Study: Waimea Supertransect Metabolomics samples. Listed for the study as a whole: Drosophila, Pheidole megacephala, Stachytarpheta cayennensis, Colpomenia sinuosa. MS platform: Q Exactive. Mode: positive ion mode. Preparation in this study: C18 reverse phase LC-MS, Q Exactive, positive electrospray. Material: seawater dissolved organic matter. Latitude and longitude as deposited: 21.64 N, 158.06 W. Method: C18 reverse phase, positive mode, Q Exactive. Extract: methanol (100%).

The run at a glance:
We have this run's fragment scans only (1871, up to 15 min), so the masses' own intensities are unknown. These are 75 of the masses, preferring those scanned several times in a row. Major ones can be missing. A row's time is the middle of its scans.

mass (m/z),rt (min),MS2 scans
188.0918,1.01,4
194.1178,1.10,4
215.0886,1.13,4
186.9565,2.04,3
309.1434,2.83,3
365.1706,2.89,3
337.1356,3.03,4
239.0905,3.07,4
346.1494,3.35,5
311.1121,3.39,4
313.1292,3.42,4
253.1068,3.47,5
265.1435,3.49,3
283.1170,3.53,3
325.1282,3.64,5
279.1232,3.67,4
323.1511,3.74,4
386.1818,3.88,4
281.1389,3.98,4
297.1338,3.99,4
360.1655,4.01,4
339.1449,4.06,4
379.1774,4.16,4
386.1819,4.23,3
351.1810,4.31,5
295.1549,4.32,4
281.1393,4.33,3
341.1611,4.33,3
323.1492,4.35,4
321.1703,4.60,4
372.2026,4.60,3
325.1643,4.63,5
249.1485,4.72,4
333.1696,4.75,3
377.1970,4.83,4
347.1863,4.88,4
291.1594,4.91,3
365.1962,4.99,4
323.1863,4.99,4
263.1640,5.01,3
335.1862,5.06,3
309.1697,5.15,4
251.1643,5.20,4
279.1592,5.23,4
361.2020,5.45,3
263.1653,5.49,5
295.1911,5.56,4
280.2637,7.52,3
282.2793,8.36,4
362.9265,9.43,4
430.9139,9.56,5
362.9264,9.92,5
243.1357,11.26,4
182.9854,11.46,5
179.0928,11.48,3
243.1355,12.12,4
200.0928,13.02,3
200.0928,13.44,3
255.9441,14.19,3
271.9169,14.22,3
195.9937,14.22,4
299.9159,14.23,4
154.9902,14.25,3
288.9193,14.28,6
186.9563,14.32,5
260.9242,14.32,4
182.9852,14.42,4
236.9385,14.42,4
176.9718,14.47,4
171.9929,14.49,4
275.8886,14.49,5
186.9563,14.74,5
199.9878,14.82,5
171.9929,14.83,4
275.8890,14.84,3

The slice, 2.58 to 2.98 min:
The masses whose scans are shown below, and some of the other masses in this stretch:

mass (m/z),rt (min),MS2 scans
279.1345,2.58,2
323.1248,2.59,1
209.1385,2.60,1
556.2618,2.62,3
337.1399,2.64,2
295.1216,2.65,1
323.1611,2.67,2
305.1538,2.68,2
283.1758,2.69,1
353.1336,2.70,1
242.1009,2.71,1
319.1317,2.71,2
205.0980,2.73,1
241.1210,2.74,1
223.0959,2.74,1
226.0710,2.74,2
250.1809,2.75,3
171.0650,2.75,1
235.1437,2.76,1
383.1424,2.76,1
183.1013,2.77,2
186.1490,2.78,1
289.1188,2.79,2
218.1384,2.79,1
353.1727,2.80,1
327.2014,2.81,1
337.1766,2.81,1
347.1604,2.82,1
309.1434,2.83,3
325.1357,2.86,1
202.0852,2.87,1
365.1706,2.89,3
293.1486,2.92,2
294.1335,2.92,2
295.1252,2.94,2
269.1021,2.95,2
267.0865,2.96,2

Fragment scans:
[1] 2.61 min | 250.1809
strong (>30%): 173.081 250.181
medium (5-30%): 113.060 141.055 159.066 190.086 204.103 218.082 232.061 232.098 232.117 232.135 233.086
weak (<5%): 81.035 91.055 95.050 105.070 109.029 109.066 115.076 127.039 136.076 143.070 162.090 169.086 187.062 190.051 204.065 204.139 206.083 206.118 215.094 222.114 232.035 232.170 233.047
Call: Best ion formula, uncertain: C15H24NO2+.

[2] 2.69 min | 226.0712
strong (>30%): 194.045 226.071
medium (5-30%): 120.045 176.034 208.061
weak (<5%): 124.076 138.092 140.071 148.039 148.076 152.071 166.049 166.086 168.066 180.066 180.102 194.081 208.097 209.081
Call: Ion formula C10H12NO5+; adduct and structure open.
Peak formulas, by exact mass: 120.045 C7H6NO+ (loss of C3H6O4) | 176.034 C9H6NO3+ | 194.045 C9H8NO4+ (loss of CH4O) | 208.061 C10H10NO4+ (loss of H2O) | 226.071 C10H12NO5+ precursor

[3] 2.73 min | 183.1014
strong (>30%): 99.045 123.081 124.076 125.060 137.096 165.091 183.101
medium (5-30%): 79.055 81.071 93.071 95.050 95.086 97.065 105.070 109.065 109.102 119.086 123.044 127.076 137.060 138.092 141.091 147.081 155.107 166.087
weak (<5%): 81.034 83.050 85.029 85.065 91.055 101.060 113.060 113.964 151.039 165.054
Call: Ion formula C10H15O3+; adduct and structure open.
Peak formulas, by exact mass: 79.055 C6H7+ (loss of C4H8O3) | 81.071 C6H9+ (loss of C4H6O3) | 85.029 C4H5O2+ (loss of C6H10O) | 93.071 C7H9+ (loss of C3H6O3) | 95.050 C6H7O+ (loss of C4H8O2) | 95.086 C7H11+ (loss of C3H4O3) | 97.065 C6H9O+ (loss of C4H6O2) | 99.045 C5H7O2+ (loss of C5H8O) | 105.070 C8H9+ (loss of C2H6O3) | 109.065 C7H9O+ (loss of C3H6O2) | 109.102 C8H13+ (loss of C2H2O3) | 119.086 C9H11+ (loss of CH2O2 + H2O) | 123.044 C7H7O2+ (loss of C3H8O) | 123.081 C8H11O+ (loss of C2H4O2) | 125.060 C7H9O2+ (loss of C3H6O) | 127.076 C7H11O2+ (loss of C3H4O) | 137.060 C8H9O2+ (loss of C2H6O) | 137.096 C9H13O+ (loss of CH2O2) | 141.091 C8H13O2+ (loss of C2H2O) | 147.081 C10H11O+ (loss of 2 H2O) | 155.107 C9H15O2+ (loss of CO) | 165.091 C10H13O2+ (loss of H2O) | 183.101 C10H15O3+ precursor

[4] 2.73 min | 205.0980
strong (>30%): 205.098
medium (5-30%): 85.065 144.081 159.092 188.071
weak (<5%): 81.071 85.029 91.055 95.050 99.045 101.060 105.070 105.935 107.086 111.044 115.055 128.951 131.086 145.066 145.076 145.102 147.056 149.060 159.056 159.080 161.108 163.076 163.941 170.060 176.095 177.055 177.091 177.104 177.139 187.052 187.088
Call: Ion formula C11H13N2O2+; adduct and structure open.
Peak formulas, by exact mass: 85.065 C5H9O+ (loss of C6H4N2O) | 91.055 C7H7+ (loss of C4H6N2O2) | 95.050 C6H7O+ (loss of C5H6N2O) | 99.045 C5H7O2+ (loss of C6H6N2) | 101.060 C5H9O2+ (loss of C6H4N2) | 105.070 C8H9+ (loss of C3H4N2O2) | 115.055 C9H7+ (loss of C2H6N2O2) | 131.086 C10H11+ (loss of CH2N2O2) | 144.081 C10H10N+ (loss of CH3NO2) | 145.066 C10H9O+ (loss of CH4N2O) | 145.076 C9H9N2+ (loss of C2H4O2) | 149.060 C9H9O2+ (loss of C2H4N2) | 159.056 C9H7N2O+ (loss of C2H6O) | 159.092 C10H11N2+ (loss of CH2O2) | 163.076 C10H11O2+ (loss of CH2N2) | 170.060 C11H8NO+ (loss of H2O + NH3) | 177.104 C10H13N2O+ (loss of CO) | 187.088 C11H11N2O+ (loss of H2O) | 188.071 C11H10NO2+ (loss of NH3) | 205.098 C11H13N2O2+ precursor

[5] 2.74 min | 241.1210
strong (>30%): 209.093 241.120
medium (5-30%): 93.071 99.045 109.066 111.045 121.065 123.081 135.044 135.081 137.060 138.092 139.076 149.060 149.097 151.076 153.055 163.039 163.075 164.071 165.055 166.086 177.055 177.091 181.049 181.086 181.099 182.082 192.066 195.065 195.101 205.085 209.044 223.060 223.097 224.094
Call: Precursor loses C6H6 to 163.075. Fragments with one fitting formula: 149.097 C10H13O+, 135.081 C9H11O+, 111.045 C6H7O2+, 109.066 C7H9O+, 99.045 C5H7O2+, 93.071 C7H9+. No confident formula. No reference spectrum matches.

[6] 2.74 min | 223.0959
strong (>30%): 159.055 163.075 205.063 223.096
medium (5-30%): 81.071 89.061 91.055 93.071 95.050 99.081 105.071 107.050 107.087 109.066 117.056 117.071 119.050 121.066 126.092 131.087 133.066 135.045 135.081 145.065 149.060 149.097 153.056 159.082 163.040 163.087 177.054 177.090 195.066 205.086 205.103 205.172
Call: C12H15O4+; most likely C12H14O4 as [M+H]+. No structure assigned.

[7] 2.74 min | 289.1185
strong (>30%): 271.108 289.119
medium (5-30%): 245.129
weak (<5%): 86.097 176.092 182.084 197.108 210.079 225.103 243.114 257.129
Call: Ion formula C15H17N2O4+; adduct and structure open.
Peak formulas, by exact mass: 197.108 C13H13N2+ (loss of C2H4O4) | 225.103 C14H13N2O+ (loss of CH2O2 + H2O) | 245.129 C14H17N2O2+ (loss of CO2) | 271.108 C15H15N2O3+ (loss of H2O) | 289.119 C15H17N2O4+ precursor

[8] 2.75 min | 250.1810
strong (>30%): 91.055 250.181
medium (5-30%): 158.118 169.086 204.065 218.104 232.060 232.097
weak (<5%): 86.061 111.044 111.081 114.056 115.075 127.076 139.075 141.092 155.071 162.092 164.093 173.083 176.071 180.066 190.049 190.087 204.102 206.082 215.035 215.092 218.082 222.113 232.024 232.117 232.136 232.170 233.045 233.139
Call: C15H24NO2+; most likely C15H23NO2 as [M+H]+. No structure assigned.
Peak formulas, by exact mass: 91.055 C7H7+ (loss of C8H17NO2) | 115.075 C6H11O2+ (loss of C9H13N) | 158.118 C8H16NO2+ (loss of C7H8) | 232.170 C15H22NO+ (loss of H2O) | 250.181 C15H24NO2+ precursor

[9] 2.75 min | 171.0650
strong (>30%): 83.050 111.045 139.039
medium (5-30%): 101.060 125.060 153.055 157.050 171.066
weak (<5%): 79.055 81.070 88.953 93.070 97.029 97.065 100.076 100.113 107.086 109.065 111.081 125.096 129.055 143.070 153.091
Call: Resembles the [M+H-H2O]+ spectrum of 3,4-Dihydroxymandelic acid (O=C(O)C(O)c1ccc(O)c(O)c1, m/z 167.0339); the precursor differs by +H4. Ion formula C8H11O4+. The scaffold is a hypothesis.
Peak formulas, by exact mass: 83.050 C5H7O+ (loss of C3H4O3) | 93.070 C7H9+ (loss of CH2O4) | 97.065 C6H9O+ (loss of C2H2O3) | 109.065 C7H9O+ (loss of CH2O3) | 111.045 C6H7O2+ (loss of C2H4O2) | 125.060 C7H9O2+ (loss of CH2O2) | 139.039 C7H7O3+ (loss of CH4O) | 143.070 C7H11O3+ (loss of CO) | 153.055 C8H9O3+ (loss of H2O) | 171.066 C8H11O4+ precursor

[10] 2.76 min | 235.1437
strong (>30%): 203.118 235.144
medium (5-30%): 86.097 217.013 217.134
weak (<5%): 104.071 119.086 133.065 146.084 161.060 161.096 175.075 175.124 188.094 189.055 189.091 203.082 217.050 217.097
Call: Ion formula C13H19N2O2+; adduct and structure open.
Peak formulas, by exact mass: 86.097 C5H12N+ (loss of C8H7NO2) | 175.124 C11H15N2+ (loss of C2H4O2) | 203.118 C12H15N2O+ (loss of CH4O) | 217.134 C13H17N2O+ (loss of H2O) | 235.144 C13H19N2O2+ precursor

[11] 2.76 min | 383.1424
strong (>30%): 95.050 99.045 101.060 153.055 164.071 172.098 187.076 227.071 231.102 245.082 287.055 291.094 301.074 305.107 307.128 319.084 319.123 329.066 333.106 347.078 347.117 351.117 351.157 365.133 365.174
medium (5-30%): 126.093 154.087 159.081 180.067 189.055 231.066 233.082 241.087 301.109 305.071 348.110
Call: Best ion formula, uncertain: C17H23N2O8+. A better scan would help confirm this.
Peak formulas, by exact mass: 95.050 C6H7O+ | 99.045 C5H7O2+ | 101.060 C5H9O2+ | 126.093 C7H12NO+ | 153.055 C8H9O3+ | 154.087 C8H12NO2+ | 159.081 C11H11O+ | 164.071 C9H10NO2+ | 172.098 C8H14NO3+ | 180.067 C9H10NO3+ | 187.076 C12H11O2+ (loss of C5H12N2O6) | 189.055 C11H9O3+ (loss of C6H14N2O5) | 227.071 C14H11O3+ | 231.066 C13H11O4+ (loss of C4H12N2O4) | 231.102 C14H15O3+ (loss of C3H8N2O5) | 233.082 C13H13O4+ (loss of C4H10N2O4) | 241.087 C15H13O3+ | 245.082 C14H13O4+ (loss of C3H10N2O4) | 287.055 C15H11O6+ | 307.128 C15H19N2O5+ (loss of C2H4O3) | 319.084 C16H15O7+ | 348.110 C17H18NO7+ (loss of H2O + NH3)

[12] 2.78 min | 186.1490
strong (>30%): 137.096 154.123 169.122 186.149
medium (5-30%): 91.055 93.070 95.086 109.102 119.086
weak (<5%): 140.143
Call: Ion formula C10H20NO2+; adduct and structure open. Likely class: Carboxylic acids and derivatives.
Peak formulas, by exact mass: 91.055 C7H7+ | 93.070 C7H9+ | 95.086 C7H11+ (loss of C3H9NO2) | 109.102 C8H13+ (loss of C2H7NO2) | 119.086 C9H11+ | 137.096 C9H13O+ | 140.143 C9H18N+ (loss of CH2O2) | 154.123 C9H16NO+ (loss of CH4O) | 169.122 C10H17O2+ (loss of NH3) | 186.149 C10H20NO2+ precursor

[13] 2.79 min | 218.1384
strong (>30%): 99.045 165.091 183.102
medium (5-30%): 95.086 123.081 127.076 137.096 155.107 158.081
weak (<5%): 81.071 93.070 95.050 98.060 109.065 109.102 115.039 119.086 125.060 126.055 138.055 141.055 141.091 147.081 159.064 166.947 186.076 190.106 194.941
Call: C10H20NO4+; most likely C10H16O4 as [M+NH4]+. No structure assigned.
Peak formulas, by exact mass: 95.086 C7H11+ (loss of C3H9NO4) | 99.045 C5H7O2+ (loss of C5H13NO2) | 115.039 C5H7O3+ (loss of C5H13NO) | 123.081 C8H11O+ | 125.060 C7H9O2+ | 127.076 C7H11O2+ (loss of C3H9NO2) | 137.096 C9H13O+ | 141.091 C8H13O2+ (loss of C2H7NO2) | 147.081 C10H11O+ | 155.107 C9H15O2+ (loss of CH5NO2) | 158.081 C7H12NO3+ (loss of C3H8O) | 165.091 C10H13O2+ (loss of 2 H2O + NH3) | 183.102 C10H15O3+ (loss of H2O + NH3)
Ranked candidates for C10H16O4 [M+NH4]+: 0.17 6,9-dioxo-decanoic acid, CC(=O)CCC(=O)CCCCC(=O)O | 0.83 other

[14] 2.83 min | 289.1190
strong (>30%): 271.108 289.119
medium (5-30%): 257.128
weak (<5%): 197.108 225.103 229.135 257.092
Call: C15H17N2O4+; most likely C15H16N2O4 as [M+H]+. No structure assigned.
Peak formulas, by exact mass: 271.108 C15H15N2O3+ (loss of H2O) | 289.119 C15H17N2O4+ precursor

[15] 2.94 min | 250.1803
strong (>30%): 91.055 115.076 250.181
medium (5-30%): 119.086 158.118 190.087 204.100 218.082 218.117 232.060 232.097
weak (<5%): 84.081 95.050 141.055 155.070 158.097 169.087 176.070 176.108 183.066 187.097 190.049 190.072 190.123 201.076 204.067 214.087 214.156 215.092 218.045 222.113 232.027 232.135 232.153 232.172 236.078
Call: C15H24NO2+; most likely C15H23NO2 as [M+H]+. No structure assigned.
Peak formulas, by exact mass: 84.081 C5H10N+ (loss of C10H14O2) | 91.055 C7H7+ (loss of C8H17NO2) | 95.050 C6H7O+ (loss of C9H17NO) | 115.076 C6H11O2+ (loss of C9H13N) | 119.086 C9H11+ (loss of C6H13NO2) | 158.118 C8H16NO2+ (loss of C7H8) | 176.108 C11H14NO+ (loss of C4H10O) | 190.123 C12H16NO+ (loss of C3H8O) | 232.172 C15H22NO+ (loss of H2O) | 250.181 C15H24NO2+ precursor
Ranked candidates for C15H23NO2 [M+H]+: 0.50 6-(1-phenylpropan-2-ylamino)hexanoic acid, CC(Cc1ccccc1)NCCCCCC(=O)O | 0.04 ethyl 4-(1-phenylpropan-2-ylamino)butanoate, CCOC(=O)CCCNC(C)Cc1ccccc1 | 0.46 other

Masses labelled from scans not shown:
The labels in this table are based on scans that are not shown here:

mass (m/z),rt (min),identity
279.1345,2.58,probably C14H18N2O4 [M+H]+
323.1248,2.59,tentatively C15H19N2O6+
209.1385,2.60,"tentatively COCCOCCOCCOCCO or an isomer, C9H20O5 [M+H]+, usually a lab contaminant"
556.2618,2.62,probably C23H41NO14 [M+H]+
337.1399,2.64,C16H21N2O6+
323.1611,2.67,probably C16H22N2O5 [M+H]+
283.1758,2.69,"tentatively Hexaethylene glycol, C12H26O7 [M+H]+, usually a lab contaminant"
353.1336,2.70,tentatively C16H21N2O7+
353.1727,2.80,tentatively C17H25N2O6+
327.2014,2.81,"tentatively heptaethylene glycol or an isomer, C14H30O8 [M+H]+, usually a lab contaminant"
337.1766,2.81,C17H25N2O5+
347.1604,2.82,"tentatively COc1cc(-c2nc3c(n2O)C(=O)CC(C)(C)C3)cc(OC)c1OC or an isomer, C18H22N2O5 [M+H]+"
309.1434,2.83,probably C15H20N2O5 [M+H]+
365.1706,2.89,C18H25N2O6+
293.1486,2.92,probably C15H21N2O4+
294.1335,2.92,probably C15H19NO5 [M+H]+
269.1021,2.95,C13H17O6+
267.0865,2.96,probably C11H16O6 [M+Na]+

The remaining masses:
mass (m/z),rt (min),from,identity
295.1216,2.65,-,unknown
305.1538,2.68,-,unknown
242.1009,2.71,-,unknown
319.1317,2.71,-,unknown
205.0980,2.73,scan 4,C11H13N2O2+
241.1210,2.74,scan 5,unknown
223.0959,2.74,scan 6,probably C12H14O4 [M+H]+
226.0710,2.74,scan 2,C10H12NO5+
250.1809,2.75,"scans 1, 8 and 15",probably C15H23NO2 [M+H]+
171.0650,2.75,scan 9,C8H11O4+
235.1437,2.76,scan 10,C13H19N2O2+
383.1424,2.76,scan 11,tentatively C17H23N2O8+
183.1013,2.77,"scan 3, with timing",probably [M+H-H2O]+ of the molecule that gives 218.1384 (C10H16O4)
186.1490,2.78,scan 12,C10H20NO2+
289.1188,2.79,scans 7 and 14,probably C15H16N2O4 [M+H]+
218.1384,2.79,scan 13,probably C10H16O4 [M+NH4]+
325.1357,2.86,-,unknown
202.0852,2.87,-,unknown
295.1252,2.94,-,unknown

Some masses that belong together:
- At 2.79 min, 2 masses probably come from one molecule, C10H16O4: 218.1384 [M+NH4]+ and 183.1013 [M+H-H2O]+.